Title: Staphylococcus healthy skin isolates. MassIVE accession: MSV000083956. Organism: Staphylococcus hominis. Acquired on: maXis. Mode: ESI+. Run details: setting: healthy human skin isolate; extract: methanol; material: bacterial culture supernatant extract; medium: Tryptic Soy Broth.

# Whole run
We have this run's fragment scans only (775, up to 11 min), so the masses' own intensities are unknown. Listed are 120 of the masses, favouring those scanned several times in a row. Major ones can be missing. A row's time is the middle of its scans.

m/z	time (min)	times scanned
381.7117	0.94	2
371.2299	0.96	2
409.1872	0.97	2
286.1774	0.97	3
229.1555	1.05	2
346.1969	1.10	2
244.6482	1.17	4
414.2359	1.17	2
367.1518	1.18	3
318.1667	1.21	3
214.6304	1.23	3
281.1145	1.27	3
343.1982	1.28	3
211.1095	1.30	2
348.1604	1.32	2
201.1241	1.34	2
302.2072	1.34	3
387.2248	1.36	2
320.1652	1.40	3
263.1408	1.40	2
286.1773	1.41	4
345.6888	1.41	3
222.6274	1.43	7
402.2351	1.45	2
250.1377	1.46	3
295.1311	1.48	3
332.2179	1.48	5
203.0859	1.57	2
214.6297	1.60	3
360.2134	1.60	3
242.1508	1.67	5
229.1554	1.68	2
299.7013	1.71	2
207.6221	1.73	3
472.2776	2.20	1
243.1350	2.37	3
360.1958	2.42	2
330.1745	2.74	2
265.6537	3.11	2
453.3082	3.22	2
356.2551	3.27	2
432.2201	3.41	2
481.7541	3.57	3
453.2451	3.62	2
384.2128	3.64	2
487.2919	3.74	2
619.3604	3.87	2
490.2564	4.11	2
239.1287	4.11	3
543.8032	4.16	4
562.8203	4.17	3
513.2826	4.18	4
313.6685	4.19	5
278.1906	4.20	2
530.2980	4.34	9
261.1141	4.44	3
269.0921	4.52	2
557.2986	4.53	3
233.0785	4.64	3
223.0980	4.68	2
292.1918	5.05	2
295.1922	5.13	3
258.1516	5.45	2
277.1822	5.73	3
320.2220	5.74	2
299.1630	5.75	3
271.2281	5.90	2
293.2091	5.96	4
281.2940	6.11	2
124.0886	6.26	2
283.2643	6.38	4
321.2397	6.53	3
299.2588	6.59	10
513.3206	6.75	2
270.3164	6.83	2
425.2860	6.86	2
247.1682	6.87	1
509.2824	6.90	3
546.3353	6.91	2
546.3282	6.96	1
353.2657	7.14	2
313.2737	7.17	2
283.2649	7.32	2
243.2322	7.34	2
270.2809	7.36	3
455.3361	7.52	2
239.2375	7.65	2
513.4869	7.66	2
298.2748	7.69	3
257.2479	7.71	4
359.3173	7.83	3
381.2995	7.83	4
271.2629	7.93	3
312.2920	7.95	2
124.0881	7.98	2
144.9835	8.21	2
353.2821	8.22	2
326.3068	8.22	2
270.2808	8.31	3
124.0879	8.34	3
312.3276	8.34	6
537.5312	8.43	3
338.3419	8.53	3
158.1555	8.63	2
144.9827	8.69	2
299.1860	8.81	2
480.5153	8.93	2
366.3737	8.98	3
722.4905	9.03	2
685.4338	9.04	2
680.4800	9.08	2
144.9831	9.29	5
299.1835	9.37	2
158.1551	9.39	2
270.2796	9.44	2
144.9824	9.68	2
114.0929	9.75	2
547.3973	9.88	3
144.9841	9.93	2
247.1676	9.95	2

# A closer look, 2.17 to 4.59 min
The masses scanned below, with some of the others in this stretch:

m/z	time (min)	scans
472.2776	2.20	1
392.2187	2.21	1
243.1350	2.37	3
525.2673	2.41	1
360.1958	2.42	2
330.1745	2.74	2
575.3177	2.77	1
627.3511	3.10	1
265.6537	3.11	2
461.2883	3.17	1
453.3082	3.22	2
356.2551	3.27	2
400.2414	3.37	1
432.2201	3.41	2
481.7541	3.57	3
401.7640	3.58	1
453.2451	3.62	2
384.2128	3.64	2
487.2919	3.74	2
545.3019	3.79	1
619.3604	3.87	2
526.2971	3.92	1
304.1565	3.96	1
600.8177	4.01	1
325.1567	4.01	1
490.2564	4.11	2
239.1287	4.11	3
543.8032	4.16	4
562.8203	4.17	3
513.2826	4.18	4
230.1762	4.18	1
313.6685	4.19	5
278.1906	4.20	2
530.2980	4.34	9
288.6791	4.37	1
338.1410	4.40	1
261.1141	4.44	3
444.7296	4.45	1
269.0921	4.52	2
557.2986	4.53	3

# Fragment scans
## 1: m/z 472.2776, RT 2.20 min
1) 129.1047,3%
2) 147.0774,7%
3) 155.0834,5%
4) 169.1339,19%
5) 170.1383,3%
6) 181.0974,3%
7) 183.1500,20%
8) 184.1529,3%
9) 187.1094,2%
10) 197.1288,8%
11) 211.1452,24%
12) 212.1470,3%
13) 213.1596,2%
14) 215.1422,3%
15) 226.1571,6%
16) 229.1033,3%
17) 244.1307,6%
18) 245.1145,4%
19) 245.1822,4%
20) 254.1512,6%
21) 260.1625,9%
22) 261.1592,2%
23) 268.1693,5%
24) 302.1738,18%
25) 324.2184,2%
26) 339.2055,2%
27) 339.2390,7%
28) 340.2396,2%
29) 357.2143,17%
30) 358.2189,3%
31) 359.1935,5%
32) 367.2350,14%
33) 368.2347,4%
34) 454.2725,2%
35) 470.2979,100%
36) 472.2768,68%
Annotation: Ion C21H38N5O7+, likely [M+H]+ of C21H37N5O7; structure open. Class: Polypeptides.
Annotated peaks: 472.2768 C21H38N5O7+ (precursor); 367.2350 C18H31N4O4+; 357.2143 C16H29N4O5+; 268.1693 C18H22NO+; 211.1452 C11H19N2O2+; 197.1288 C10H17N2O2+; 183.1500 C10H19N2O+; 169.1339 C9H17N2O+; 155.0834 C12H11+; 147.0774 C5H11N2O3+

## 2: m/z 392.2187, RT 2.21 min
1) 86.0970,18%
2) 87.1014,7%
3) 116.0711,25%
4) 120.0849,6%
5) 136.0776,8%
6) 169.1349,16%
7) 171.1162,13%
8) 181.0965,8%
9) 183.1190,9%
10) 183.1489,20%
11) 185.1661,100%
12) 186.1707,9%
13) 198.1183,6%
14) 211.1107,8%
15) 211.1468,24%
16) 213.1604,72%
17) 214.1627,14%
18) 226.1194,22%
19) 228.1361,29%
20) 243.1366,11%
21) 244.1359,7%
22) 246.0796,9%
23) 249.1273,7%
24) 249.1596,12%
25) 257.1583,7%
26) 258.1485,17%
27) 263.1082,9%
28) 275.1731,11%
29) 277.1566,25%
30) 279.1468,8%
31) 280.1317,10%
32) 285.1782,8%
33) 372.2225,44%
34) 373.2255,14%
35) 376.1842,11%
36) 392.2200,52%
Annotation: Ion C20H30N3O5+, likely [M+H]+ of C20H29N3O5; structure open.
Annotated peaks: 392.2200 C20H30N3O5+ (precursor); 376.1842 C19H26N3O5+ (CH4 lost); 285.1782 C14H25N2O4+; 279.1468 C18H19N2O+; 275.1731 C16H23N2O2+; 263.1082 C18H15O2+; 258.1485 C16H20NO2+; 249.1596 C14H21N2O2+; 249.1273 C18H17O+; 243.1366 C16H19O2+; 226.1194 C10H16N3O3+; 213.1604 C11H21N2O2+; 211.1468 C16H19+; 211.1107 C15H15O+; 185.1661 C10H21N2O+; 183.1489 C10H19N2O+; 181.0965 C9H13N2O2+; 171.1162 C13H15+; 169.1349 C9H17N2O+; 116.0711 C5H10NO2+; 86.0970 C5H12N+

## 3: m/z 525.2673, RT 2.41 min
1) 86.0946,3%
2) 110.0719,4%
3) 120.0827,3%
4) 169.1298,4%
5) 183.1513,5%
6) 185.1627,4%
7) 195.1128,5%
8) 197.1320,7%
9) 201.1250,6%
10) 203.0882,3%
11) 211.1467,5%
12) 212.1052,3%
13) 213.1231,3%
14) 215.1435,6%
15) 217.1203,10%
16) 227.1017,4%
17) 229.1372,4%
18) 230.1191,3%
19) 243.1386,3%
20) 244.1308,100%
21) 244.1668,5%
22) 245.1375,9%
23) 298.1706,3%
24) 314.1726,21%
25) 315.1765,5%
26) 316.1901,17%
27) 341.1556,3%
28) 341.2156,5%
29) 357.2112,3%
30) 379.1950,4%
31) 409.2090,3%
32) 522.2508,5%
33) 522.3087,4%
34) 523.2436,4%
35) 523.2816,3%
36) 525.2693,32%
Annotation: Ion C23H37N6O8+, likely [M+H]+ of C23H36N6O8; structure open. Class: Polypeptides. A better scan would help confirm this.
Annotated peaks: 525.2693 C23H37N6O8+ (precursor); 316.1901 C19H26NO3+; 215.1435 C15H19O+; 211.1467 C16H19+; 197.1320 C15H17+; 195.1128 C10H15N2O2+; 110.0719 C5H8N3+

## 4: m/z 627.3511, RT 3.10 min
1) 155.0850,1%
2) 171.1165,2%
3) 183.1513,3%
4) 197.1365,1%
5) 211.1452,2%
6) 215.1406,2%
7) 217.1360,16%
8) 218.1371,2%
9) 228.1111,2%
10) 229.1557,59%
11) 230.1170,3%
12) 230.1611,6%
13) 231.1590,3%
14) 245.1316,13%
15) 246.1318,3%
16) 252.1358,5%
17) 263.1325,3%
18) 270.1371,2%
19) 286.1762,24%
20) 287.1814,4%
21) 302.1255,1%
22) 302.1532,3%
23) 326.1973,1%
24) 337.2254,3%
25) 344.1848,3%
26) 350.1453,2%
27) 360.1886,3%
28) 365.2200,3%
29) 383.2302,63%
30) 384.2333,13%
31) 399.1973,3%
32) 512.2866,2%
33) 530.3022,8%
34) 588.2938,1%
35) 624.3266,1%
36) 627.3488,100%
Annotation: Ion C32H47N6O7+, likely [M+H]+ of C32H46N6O7; structure open.
Ranked candidates for C32H46N6O7 [M+H]+: Isoleucine, L-prolyl-phenylalanyl-prolylglycyl-prolyl-, CCC(C)C(NC(=O)C1CCCN1C(=O)CNC(=O)C1CCCN1C(=O)C(Cc1ccccc1)NC(=O)C1CCCN1)C(=O)O 0.43; CC(C)CC(NC(=O)C1CCCN1C(=O)CNC(=O)C1CCCN1C(=O)C(Cc1ccccc1)NC(=O)C1CCCN1)C(=O)O (in silico) 0.03; none of these 0.54
Annotated peaks: 627.3488 C32H47N6O7+ (precursor); 530.3022 C27H40N5O6+ (C5H7NO lost); 399.1973 C16H27N6O6+; 302.1532 C21H20NO+; 286.1762 C13H24N3O4+; 263.1325 C9H19N4O5+; 245.1316 C19H17+; 230.1170 C14H16NO2+

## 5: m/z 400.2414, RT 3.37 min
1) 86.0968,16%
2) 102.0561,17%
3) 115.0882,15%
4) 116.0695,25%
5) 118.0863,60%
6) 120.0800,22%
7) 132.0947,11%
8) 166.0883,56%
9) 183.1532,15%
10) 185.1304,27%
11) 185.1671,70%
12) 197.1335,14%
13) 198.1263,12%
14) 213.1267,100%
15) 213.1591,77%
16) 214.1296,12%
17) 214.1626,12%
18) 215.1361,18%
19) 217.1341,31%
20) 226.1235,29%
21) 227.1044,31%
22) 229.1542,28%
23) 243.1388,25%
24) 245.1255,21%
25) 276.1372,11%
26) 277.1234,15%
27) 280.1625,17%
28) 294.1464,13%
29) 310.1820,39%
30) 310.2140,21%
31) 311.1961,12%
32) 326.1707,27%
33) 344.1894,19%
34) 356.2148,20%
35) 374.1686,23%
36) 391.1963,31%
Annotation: By mass alone: 118.0863 C5H12NO2+, 116.0695 C5H10NO2+, 115.0882 C5H11N2O+, 102.0561 C4H8NO2+, 86.0968 C5H12N+. Often a marker: 86.0968 (leucine or isoleucine immonium); isomers are possible.

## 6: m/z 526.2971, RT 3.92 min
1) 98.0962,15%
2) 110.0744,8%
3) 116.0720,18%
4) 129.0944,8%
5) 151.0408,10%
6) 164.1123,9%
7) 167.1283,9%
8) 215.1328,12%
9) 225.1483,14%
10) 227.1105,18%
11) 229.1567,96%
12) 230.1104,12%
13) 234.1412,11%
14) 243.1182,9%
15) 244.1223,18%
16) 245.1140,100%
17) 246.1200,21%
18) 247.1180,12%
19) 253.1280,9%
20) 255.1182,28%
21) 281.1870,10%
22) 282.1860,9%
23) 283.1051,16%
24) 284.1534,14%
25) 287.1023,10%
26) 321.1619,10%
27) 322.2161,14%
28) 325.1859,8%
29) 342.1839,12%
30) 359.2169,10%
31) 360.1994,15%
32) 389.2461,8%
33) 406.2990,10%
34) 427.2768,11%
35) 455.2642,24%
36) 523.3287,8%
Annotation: By mass alone: 116.0720 C5H10NO2+, 98.0962 C6H12N+.

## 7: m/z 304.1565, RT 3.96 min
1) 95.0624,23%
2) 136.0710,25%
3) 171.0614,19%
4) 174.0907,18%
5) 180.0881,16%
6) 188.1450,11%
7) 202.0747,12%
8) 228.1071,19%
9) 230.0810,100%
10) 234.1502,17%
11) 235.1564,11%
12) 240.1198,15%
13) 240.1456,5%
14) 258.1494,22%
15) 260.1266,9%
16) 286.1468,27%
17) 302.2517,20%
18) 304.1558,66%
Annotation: Ion formula probably C17H22NO4+. A better scan would help confirm this.
Ranked candidates for C17H21NO4 [M+H]+: Hydromorphinol, CN1CCC23c4c5ccc(O)c4OC2C(O)CCC3(O)C1C5 0.11; CCCCOC=c1cc2c(cc1CC)=C(O)C(C(=O)O)=CN2 0.03; none of these 0.86
Annotated peaks: 304.1558 C17H22NO4+ (precursor); 286.1468 C17H20NO3+ (H2O lost); 260.1266 C15H18NO3+ (C2H4O lost); 258.1494 C16H20NO2+ (CH2O2 lost); 240.1198 C12H18NO4+ (C5H4 lost); 234.1502 C14H20NO2+ (C3H2O2 lost); 230.0810 C13H12NO3+ (C4H10O lost); 188.1450 C13H18N+; 174.0907 C11H12NO+

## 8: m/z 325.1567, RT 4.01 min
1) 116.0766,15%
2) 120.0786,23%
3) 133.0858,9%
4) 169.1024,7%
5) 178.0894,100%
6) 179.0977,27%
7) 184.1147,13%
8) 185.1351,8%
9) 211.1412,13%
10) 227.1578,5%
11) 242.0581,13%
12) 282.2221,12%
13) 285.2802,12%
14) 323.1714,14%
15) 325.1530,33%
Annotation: Ion formula probably C19H21N2O3+. A better scan would help confirm this. Much of the strong signal is not assigned to this ion.

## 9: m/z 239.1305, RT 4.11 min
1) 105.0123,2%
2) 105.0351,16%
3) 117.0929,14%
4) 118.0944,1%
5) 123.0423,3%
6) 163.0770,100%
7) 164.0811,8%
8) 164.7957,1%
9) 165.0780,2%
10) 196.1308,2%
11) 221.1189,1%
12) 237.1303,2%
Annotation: Ion C13H19O4+, likely [M+H]+ of C13H18O4; structure open.
Annotated peaks: 163.0770 C10H11O2+ (C3H8O2 lost); 105.0351 C7H5O+

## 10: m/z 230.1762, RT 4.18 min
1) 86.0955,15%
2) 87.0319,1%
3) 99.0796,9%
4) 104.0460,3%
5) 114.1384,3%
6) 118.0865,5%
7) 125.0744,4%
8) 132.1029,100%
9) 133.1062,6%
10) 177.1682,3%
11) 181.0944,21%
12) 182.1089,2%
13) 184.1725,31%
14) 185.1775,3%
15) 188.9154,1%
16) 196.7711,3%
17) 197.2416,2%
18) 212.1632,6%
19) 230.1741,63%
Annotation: Ion C12H24NO3+, likely [M+H]+ of C12H23NO3; structure open.
Annotated peaks: 230.1741 C12H24NO3+ (precursor); 212.1632 C12H22NO2+ (H2O lost); 132.1029 C6H14NO2+ (C6H10O lost); 118.0865 C5H12NO2+; 99.0796 C6H11O+; 86.0955 C5H12N+

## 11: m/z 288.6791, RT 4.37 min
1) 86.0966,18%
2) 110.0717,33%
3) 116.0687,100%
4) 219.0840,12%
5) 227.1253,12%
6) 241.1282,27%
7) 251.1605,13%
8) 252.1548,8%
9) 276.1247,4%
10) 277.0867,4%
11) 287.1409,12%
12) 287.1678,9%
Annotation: By mass alone: 86.0966 C5H12N+. Often a marker: 86.0966 (leucine or isoleucine immonium); isomers are possible.

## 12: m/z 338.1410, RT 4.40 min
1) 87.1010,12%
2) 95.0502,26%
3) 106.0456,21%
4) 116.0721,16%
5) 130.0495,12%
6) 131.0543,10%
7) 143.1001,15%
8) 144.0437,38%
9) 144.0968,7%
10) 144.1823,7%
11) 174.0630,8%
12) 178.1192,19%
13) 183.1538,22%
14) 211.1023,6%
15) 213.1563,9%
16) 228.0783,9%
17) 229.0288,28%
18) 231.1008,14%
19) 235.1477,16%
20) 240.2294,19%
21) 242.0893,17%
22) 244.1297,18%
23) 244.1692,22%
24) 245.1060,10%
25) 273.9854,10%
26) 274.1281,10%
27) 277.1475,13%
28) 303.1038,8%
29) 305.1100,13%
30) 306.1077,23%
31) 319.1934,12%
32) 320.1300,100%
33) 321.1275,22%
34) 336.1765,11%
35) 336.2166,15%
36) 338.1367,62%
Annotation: Neutral losses: H2O to 320.1300, CH2O2 + H2O to 274.1281. By mass alone: 116.0721 C5H10NO2+.

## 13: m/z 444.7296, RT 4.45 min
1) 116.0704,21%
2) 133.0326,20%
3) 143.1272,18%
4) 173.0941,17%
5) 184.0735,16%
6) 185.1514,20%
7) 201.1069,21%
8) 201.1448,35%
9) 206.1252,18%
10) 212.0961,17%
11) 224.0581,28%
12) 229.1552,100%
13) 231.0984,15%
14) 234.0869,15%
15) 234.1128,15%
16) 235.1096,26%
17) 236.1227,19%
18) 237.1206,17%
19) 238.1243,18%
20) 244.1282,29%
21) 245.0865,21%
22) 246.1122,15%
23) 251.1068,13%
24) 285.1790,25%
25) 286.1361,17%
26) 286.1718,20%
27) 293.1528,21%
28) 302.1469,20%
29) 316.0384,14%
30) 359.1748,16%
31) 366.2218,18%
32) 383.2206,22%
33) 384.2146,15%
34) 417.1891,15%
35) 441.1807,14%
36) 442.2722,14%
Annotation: By mass alone: 143.1272 C6H15N4+, 116.0704 C5H10NO2+.

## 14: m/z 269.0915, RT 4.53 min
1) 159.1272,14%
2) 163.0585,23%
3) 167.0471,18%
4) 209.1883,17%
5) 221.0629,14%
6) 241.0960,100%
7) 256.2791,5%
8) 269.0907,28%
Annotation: Ion formula probably C15H13N2O3+.
Ranked candidates for C15H12N2O3 [M+H]+: COc1ccc2nc3c(C=O)cn(C)c(=O)c3cc2c1 0.12; none of these 0.88
Annotated peaks: 269.0907 C15H13N2O3+ (precursor); 241.0960 C14H13N2O2+ (CO lost); 167.0471 C12H7O+

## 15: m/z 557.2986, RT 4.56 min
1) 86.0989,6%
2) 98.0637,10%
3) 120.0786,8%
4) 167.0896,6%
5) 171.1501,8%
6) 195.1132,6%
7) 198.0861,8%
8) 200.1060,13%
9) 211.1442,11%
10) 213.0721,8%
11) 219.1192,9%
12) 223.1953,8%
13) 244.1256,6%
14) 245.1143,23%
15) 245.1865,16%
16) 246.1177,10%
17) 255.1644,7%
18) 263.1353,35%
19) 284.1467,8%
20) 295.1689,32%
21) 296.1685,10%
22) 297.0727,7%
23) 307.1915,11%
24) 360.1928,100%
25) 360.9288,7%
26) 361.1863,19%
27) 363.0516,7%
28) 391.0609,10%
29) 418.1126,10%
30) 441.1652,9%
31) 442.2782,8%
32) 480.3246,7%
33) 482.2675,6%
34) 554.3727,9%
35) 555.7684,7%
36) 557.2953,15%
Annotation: Ion C29H41N4O7+, likely [M+H]+ of C29H40N4O7; structure open. A better scan would help confirm this.
Annotated peaks: 557.2953 C29H41N4O7+ (precursor); 482.2675 C27H36N3O5+ (C2H5NO2 lost); 441.1652 C23H25N2O7+; 296.1685 C12H26NO7+; 295.1689 C20H23O2+; 263.1353 C9H19N4O5+; 255.1644 C8H23N4O5+; 245.1865 C12H25N2O3+; 211.1442 C11H19N2O2+; 200.1060 C13H14NO+; 198.0861 C8H12N3O3+; 195.1132 C10H15N2O2+; 171.1501 C9H19N2O+

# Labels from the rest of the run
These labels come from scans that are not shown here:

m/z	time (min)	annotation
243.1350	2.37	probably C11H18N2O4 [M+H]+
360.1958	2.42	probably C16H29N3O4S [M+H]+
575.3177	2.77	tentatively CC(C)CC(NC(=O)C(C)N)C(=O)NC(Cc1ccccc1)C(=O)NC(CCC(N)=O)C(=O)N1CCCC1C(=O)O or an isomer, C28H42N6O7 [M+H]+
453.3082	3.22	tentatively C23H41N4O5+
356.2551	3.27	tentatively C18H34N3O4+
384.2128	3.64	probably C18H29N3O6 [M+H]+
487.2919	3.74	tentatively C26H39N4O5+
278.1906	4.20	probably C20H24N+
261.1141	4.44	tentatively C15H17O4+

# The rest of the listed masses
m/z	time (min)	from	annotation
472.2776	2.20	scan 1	probably C21H37N5O7 [M+H]+
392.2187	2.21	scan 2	probably C20H29N3O5 [M+H]+
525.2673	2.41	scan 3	probably C23H36N6O8 [M+H]+
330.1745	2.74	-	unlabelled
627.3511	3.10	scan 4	probably C32H46N6O7 [M+H]+
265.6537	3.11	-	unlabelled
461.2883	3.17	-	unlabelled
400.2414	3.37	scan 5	unlabelled
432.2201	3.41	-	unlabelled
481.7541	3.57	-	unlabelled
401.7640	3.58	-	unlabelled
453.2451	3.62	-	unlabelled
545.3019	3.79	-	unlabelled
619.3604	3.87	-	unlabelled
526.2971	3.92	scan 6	unlabelled
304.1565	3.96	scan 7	tentatively C17H22NO4+
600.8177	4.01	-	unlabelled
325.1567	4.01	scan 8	tentatively C19H21N2O3+ (the spectrum may be mixed)
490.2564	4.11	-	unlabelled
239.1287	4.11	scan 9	probably C13H18O4 [M+H]+
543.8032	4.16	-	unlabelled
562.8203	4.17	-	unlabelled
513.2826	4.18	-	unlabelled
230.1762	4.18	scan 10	probably C12H23NO3 [M+H]+
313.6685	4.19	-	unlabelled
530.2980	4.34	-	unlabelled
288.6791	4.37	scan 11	unlabelled
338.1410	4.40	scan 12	unlabelled
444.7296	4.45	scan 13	unlabelled
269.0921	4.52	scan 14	tentatively C15H13N2O3+
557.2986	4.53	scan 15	probably C29H40N4O7 [M+H]+